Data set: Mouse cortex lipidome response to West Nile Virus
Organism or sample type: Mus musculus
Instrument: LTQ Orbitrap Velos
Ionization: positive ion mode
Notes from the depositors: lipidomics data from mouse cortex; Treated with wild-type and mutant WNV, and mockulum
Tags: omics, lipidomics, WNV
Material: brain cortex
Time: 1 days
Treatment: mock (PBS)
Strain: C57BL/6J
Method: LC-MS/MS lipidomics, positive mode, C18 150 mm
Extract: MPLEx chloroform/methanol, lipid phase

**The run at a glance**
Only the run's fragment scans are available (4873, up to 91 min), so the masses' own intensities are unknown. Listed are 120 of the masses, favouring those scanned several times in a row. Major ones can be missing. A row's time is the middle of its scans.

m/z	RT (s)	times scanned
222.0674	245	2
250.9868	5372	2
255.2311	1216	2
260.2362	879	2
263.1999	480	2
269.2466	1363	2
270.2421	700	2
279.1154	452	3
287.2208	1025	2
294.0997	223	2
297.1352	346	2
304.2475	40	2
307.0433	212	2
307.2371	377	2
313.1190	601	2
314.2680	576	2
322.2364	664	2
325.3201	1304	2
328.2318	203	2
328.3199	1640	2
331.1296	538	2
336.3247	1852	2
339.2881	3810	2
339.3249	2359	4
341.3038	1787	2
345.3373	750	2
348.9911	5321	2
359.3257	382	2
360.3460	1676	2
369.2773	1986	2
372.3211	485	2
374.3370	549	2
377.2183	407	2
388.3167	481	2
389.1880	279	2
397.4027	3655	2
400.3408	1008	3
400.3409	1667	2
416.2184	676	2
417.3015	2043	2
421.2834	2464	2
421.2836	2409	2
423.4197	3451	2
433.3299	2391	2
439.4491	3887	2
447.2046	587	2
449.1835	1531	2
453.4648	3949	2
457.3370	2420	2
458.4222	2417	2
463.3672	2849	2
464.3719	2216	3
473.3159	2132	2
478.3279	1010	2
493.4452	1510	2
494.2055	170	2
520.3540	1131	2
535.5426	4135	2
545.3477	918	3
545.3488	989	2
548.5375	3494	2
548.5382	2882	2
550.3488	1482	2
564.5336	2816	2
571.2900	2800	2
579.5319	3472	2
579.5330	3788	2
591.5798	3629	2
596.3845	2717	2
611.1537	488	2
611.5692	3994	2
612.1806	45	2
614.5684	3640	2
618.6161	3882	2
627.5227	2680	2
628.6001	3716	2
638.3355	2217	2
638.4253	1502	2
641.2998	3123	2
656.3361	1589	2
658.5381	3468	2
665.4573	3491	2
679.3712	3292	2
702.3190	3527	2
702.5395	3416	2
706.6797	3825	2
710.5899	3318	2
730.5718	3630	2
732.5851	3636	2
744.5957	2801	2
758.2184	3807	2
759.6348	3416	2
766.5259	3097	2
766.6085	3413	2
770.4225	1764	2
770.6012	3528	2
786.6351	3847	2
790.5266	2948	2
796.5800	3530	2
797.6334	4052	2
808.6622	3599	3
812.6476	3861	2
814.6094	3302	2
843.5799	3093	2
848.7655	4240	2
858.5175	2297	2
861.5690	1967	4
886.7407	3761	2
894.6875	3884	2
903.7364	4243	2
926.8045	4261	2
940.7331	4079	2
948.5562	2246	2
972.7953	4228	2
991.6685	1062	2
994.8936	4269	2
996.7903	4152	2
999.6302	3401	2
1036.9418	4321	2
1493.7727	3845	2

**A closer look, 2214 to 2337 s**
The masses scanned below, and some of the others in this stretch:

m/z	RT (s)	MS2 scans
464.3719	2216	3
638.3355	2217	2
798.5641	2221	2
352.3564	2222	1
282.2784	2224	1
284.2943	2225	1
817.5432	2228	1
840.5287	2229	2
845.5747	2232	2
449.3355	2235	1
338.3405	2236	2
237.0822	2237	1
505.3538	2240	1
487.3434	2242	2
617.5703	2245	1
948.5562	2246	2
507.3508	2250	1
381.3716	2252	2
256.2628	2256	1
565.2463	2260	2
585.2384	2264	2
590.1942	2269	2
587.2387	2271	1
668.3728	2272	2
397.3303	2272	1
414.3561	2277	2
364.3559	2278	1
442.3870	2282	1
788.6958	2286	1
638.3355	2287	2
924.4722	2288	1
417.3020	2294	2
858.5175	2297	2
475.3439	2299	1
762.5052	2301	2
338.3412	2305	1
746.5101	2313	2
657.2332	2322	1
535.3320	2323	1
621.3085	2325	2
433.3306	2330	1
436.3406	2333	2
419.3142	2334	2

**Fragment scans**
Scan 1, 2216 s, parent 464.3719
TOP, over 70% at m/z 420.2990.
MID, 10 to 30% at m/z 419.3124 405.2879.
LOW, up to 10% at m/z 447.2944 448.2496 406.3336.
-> Composition C28H50NO4+; not identified further. This scan alone may not settle the call. Much of the strong signal is not assigned to this ion.

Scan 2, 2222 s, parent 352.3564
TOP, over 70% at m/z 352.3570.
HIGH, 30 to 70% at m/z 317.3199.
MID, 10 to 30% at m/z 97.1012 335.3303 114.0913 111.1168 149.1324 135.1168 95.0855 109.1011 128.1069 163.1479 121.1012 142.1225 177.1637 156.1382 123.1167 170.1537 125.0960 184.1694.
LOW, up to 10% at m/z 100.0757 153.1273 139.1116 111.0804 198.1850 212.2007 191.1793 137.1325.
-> Tentatively the lipid FA 23:1 amide (C23H45NO, [M+H]+). Estimated probability 0.52.
Peak assignments: 95.0855 C7H11+ | 97.1012 C7H13+ | 100.0757 C5H10NO+ | 109.1011 C8H13+ | 111.0804 C7H11O+ | 111.1168 C8H15+ | 114.0913 C6H12NO+ | 121.1012 C9H13+ | 123.1167 C9H15+ | 125.0960 C8H13O+ | 128.1069 C7H14NO+ | 135.1168 C10H15+ | 137.1325 C10H17+ | 139.1116 C9H15O+ | 142.1225 C8H16NO+ | 149.1324 C11H17+ | 153.1273 C10H17O+ | 156.1382 C9H18NO+ | 163.1479 C12H19+ | 170.1537 C10H20NO+ | 177.1637 C13H21+ | 184.1694 C11H22NO+ | 191.1793 C14H23+ | 198.1850 C12H24NO+ | 212.2007 C13H26NO+ | 317.3199 C23H41+ (loss of H2O + NH3) | 335.3303 C23H43O+ (loss of NH3) | 352.3570 C23H46NO+ precursor

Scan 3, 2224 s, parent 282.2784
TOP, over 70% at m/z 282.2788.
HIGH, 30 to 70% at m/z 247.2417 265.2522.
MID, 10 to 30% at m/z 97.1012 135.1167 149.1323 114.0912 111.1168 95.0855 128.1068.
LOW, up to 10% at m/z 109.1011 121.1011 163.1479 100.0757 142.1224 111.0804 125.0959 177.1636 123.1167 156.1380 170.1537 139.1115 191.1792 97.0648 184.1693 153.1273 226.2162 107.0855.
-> Tentatively the lipid FA 18:1 amide (C18H35NO, [M+H]+). Estimated probability 0.53.
Peak assignments: 95.0855 C7H11+ | 97.0648 C6H9O+ | 97.1012 C7H13+ | 100.0757 C5H10NO+ | 107.0855 C8H11+ | 109.1011 C8H13+ | 111.0804 C7H11O+ | 111.1168 C8H15+ | 114.0912 C6H12NO+ | 121.1011 C9H13+ | 123.1167 C9H15+ | 125.0959 C8H13O+ | 128.1068 C7H14NO+ | 135.1167 C10H15+ | 139.1115 C9H15O+ | 142.1224 C8H16NO+ | 149.1323 C11H17+ | 153.1273 C10H17O+ | 156.1380 C9H18NO+ | 170.1537 C10H20NO+ | 184.1693 C11H22NO+ (loss of C7H14) | 226.2162 C14H28NO+ (loss of C4H8) | 247.2417 C18H31+ (loss of H2O + NH3) | 265.2522 C18H33O+ (loss of NH3) | 282.2788 C18H36NO+ precursor

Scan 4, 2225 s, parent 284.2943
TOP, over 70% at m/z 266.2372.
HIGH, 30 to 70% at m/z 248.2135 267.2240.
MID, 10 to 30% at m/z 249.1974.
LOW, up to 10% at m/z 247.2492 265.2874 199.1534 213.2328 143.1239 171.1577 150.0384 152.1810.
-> Tentative composition C18H38NO+. This scan alone may not settle the call. Much of the strong signal is not assigned to this ion.

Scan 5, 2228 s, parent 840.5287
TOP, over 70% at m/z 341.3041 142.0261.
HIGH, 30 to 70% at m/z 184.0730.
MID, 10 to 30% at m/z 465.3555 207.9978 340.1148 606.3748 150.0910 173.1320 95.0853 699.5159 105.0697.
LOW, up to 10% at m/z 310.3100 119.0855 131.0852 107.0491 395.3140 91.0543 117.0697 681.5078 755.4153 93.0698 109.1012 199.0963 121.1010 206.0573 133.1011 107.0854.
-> By mass alone: 173.1320 C13H17+, 133.1011 C10H13+, 131.0852 C10H11+, 121.1010 C9H13+, 119.0855 C9H11+, 117.0697 C9H9+, 109.1012 C8H13+, 107.0854 C8H11+, 107.0491 C7H7O+, 105.0697 C8H9+, 95.0853 C7H11+, 93.0698 C7H9+, 91.0543 C7H7+.

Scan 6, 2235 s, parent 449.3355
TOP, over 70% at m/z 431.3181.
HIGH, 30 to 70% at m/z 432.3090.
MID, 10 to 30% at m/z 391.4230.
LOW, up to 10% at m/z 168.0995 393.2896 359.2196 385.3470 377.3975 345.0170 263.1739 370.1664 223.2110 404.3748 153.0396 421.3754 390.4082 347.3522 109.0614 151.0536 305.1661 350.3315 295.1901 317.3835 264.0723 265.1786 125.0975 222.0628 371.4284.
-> Tentative composition C26H45N2O4+. Much of the strong signal is not assigned to this ion.

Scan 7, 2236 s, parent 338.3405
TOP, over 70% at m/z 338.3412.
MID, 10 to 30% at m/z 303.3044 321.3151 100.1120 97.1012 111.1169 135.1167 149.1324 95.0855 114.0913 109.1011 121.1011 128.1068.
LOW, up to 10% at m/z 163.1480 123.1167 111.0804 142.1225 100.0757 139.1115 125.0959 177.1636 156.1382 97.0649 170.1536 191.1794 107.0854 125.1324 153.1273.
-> C22H44NO+; most likely C22H43NO as [M+H]+. No structure assigned. Estimated probability 0.96.
Peak assignments: 95.0855 C7H11+ | 97.0649 C6H9O+ | 97.1012 C7H13+ | 100.0757 C5H10NO+ | 100.1120 C6H14N+ | 107.0854 C8H11+ | 109.1011 C8H13+ | 111.0804 C7H11O+ | 111.1169 C8H15+ | 114.0913 C6H12NO+ | 121.1011 C9H13+ | 123.1167 C9H15+ | 125.0959 C8H13O+ | 125.1324 C9H17+ | 128.1068 C7H14NO+ | 135.1167 C10H15+ | 139.1115 C9H15O+ | 142.1225 C8H16NO+ | 149.1324 C11H17+ | 153.1273 C10H17O+ | 156.1382 C9H18NO+ | 163.1480 C12H19+ | 170.1536 C10H20NO+ | 177.1636 C13H21+ | 303.3044 C22H39+ (loss of H2O + NH3) | 321.3151 C22H41O+ (loss of NH3) | 338.3412 C22H44NO+ precursor

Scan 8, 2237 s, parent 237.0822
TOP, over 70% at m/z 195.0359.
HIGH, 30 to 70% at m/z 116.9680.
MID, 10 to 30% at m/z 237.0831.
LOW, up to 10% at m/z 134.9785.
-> Likely inorganic or metal-containing ion. Estimated probability 0.93.

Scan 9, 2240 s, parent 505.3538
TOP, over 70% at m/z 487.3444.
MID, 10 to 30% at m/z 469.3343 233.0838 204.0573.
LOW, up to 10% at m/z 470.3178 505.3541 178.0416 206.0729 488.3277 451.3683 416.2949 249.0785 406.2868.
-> Mass differences fit H2O to 487.3444, 2 H2O to 469.3343. Formula candidates: C30H50ClN2O2+, score 0.21.

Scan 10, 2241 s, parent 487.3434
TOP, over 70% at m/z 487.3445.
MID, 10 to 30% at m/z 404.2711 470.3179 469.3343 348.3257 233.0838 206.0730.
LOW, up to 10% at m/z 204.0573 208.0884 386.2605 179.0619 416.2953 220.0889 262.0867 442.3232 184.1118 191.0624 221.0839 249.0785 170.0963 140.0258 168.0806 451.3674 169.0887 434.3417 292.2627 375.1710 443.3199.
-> Mass differences fit NH3 to 470.3179, H2O to 469.3343. Formula candidates: C30H48ClN2O+, score 0.53. Top candidate: [M+H]+ of C30H47ClN2O. If C30H48ClN2O+: fragment formulas: 470.3179 C30H45ClNO+, 469.3343 C30H46ClN2+, 442.3232 C29H45ClN+, 404.2711 C25H39ClNO+, 386.2605 C25H37ClN+, 348.3257 C23H42NO+, 233.0838 C13H14ClN2+, 220.0889 C13H15ClN+, 208.0884 C12H15ClN+, 206.0730 C12H13ClN+, 204.0573 C12H11ClN+, 191.0624 C12H12Cl+, 184.1118 C13H14N+, 179.0619 C11H12Cl+.

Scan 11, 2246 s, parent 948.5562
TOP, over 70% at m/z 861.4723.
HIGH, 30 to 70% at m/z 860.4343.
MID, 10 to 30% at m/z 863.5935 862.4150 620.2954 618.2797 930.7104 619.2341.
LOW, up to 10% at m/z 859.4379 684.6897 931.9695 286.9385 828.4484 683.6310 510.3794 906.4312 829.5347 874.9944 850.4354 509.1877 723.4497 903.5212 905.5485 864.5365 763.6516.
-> Tentative composition C51H83NO13P+. Another ion of the same compound would help confirm this.

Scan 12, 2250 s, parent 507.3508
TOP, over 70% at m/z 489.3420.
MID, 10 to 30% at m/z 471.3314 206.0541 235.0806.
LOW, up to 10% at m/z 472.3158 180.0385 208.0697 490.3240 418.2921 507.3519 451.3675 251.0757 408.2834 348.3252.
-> Mass differences fit H2O to 489.3420, 2 H2O to 471.3314. Formula candidates: C25H48N4NaO5+, score 0.09.

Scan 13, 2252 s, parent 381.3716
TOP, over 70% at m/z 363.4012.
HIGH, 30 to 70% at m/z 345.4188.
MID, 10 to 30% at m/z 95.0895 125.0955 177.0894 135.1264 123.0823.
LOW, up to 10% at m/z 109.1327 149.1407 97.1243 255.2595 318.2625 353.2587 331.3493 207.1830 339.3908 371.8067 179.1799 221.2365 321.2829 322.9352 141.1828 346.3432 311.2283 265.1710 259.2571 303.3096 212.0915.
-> Composition C25H49O2+; not identified further. This scan alone may not settle the call.

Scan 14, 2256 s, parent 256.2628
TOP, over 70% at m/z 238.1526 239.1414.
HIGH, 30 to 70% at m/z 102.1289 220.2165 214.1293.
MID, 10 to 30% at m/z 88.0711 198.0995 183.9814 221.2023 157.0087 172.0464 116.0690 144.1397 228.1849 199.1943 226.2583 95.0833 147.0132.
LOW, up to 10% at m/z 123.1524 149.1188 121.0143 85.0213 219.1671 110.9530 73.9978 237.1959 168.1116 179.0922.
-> Tentative composition C16H34NO+. Much of the strong signal is not assigned to this ion.

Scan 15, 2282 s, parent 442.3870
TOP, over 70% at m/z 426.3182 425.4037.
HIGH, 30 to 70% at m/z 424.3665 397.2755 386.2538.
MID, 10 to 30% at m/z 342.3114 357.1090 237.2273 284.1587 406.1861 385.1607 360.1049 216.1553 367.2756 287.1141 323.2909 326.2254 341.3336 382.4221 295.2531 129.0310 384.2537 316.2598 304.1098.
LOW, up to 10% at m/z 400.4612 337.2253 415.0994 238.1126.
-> Tentative composition C26H52NO4+.

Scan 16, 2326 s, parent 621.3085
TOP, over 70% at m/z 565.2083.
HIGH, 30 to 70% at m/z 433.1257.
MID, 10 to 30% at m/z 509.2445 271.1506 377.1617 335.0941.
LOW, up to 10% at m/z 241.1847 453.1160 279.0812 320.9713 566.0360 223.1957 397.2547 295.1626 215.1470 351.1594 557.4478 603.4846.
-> Composition C33H51O7P2+; not identified further. This scan alone may not settle the call.

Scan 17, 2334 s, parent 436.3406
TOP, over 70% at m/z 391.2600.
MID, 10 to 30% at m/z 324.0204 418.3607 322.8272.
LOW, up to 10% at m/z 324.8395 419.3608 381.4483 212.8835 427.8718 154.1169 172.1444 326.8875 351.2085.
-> Tentative composition C26H46NO4+. This scan alone may not settle the call. Much of the strong signal is not assigned to this ion.

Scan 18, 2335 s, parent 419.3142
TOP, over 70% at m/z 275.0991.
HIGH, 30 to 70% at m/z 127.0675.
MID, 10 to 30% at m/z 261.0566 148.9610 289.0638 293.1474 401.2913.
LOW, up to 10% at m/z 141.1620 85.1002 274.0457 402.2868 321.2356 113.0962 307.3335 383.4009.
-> Composition C26H43O4+; not identified further. This scan alone may not settle the call. Much of the strong signal is not assigned to this ion.

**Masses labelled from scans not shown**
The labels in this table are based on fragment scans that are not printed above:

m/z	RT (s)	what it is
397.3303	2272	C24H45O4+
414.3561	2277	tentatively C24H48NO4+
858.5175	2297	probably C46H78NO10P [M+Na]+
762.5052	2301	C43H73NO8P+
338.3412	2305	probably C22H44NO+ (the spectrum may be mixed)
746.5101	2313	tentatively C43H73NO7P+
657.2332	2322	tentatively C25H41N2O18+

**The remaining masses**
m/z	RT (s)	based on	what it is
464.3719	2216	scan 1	probably C28H50NO4+ (the spectrum may be mixed)
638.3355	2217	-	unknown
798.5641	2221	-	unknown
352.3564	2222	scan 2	tentatively FA 23:1 amide, C23H45NO [M+H]+, usually a lab contaminant
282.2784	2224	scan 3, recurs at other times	tentatively FA 18:1 amide, C18H35NO [M+H]+, usually a lab contaminant (perhaps background, or a peak's tail)
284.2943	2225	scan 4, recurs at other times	tentatively C18H38NO+ (the spectrum may be mixed) (perhaps background, or a peak's tail)
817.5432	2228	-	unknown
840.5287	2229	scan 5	unknown
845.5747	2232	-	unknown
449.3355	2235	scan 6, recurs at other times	tentatively C26H45N2O4+ (the spectrum may be mixed) (perhaps background, or a peak's tail)
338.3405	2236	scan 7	probably C22H43NO [M+H]+
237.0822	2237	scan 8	probably an inorganic or metal-containing ion
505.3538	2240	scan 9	unknown
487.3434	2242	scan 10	unknown
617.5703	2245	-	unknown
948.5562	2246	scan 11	tentatively C51H83NO13P+
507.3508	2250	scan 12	unknown
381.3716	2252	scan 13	probably C25H49O2+
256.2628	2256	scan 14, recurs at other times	tentatively C16H34NO+ (the spectrum may be mixed) (perhaps background, or a peak's tail)
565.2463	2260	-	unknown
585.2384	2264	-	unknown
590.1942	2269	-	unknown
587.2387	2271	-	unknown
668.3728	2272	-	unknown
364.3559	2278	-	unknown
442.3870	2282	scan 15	tentatively C26H52NO4+
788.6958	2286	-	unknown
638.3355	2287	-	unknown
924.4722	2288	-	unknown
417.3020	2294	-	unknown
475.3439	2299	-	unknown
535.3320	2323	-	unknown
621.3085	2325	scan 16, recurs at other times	probably C33H51O7P2+ (perhaps background, or a peak's tail)
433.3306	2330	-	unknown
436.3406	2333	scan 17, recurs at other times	tentatively C26H46NO4+ (the spectrum may be mixed) (perhaps background, or a peak's tail)
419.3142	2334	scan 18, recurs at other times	probably C26H43O4+ (the spectrum may be mixed) (perhaps background, or a peak's tail)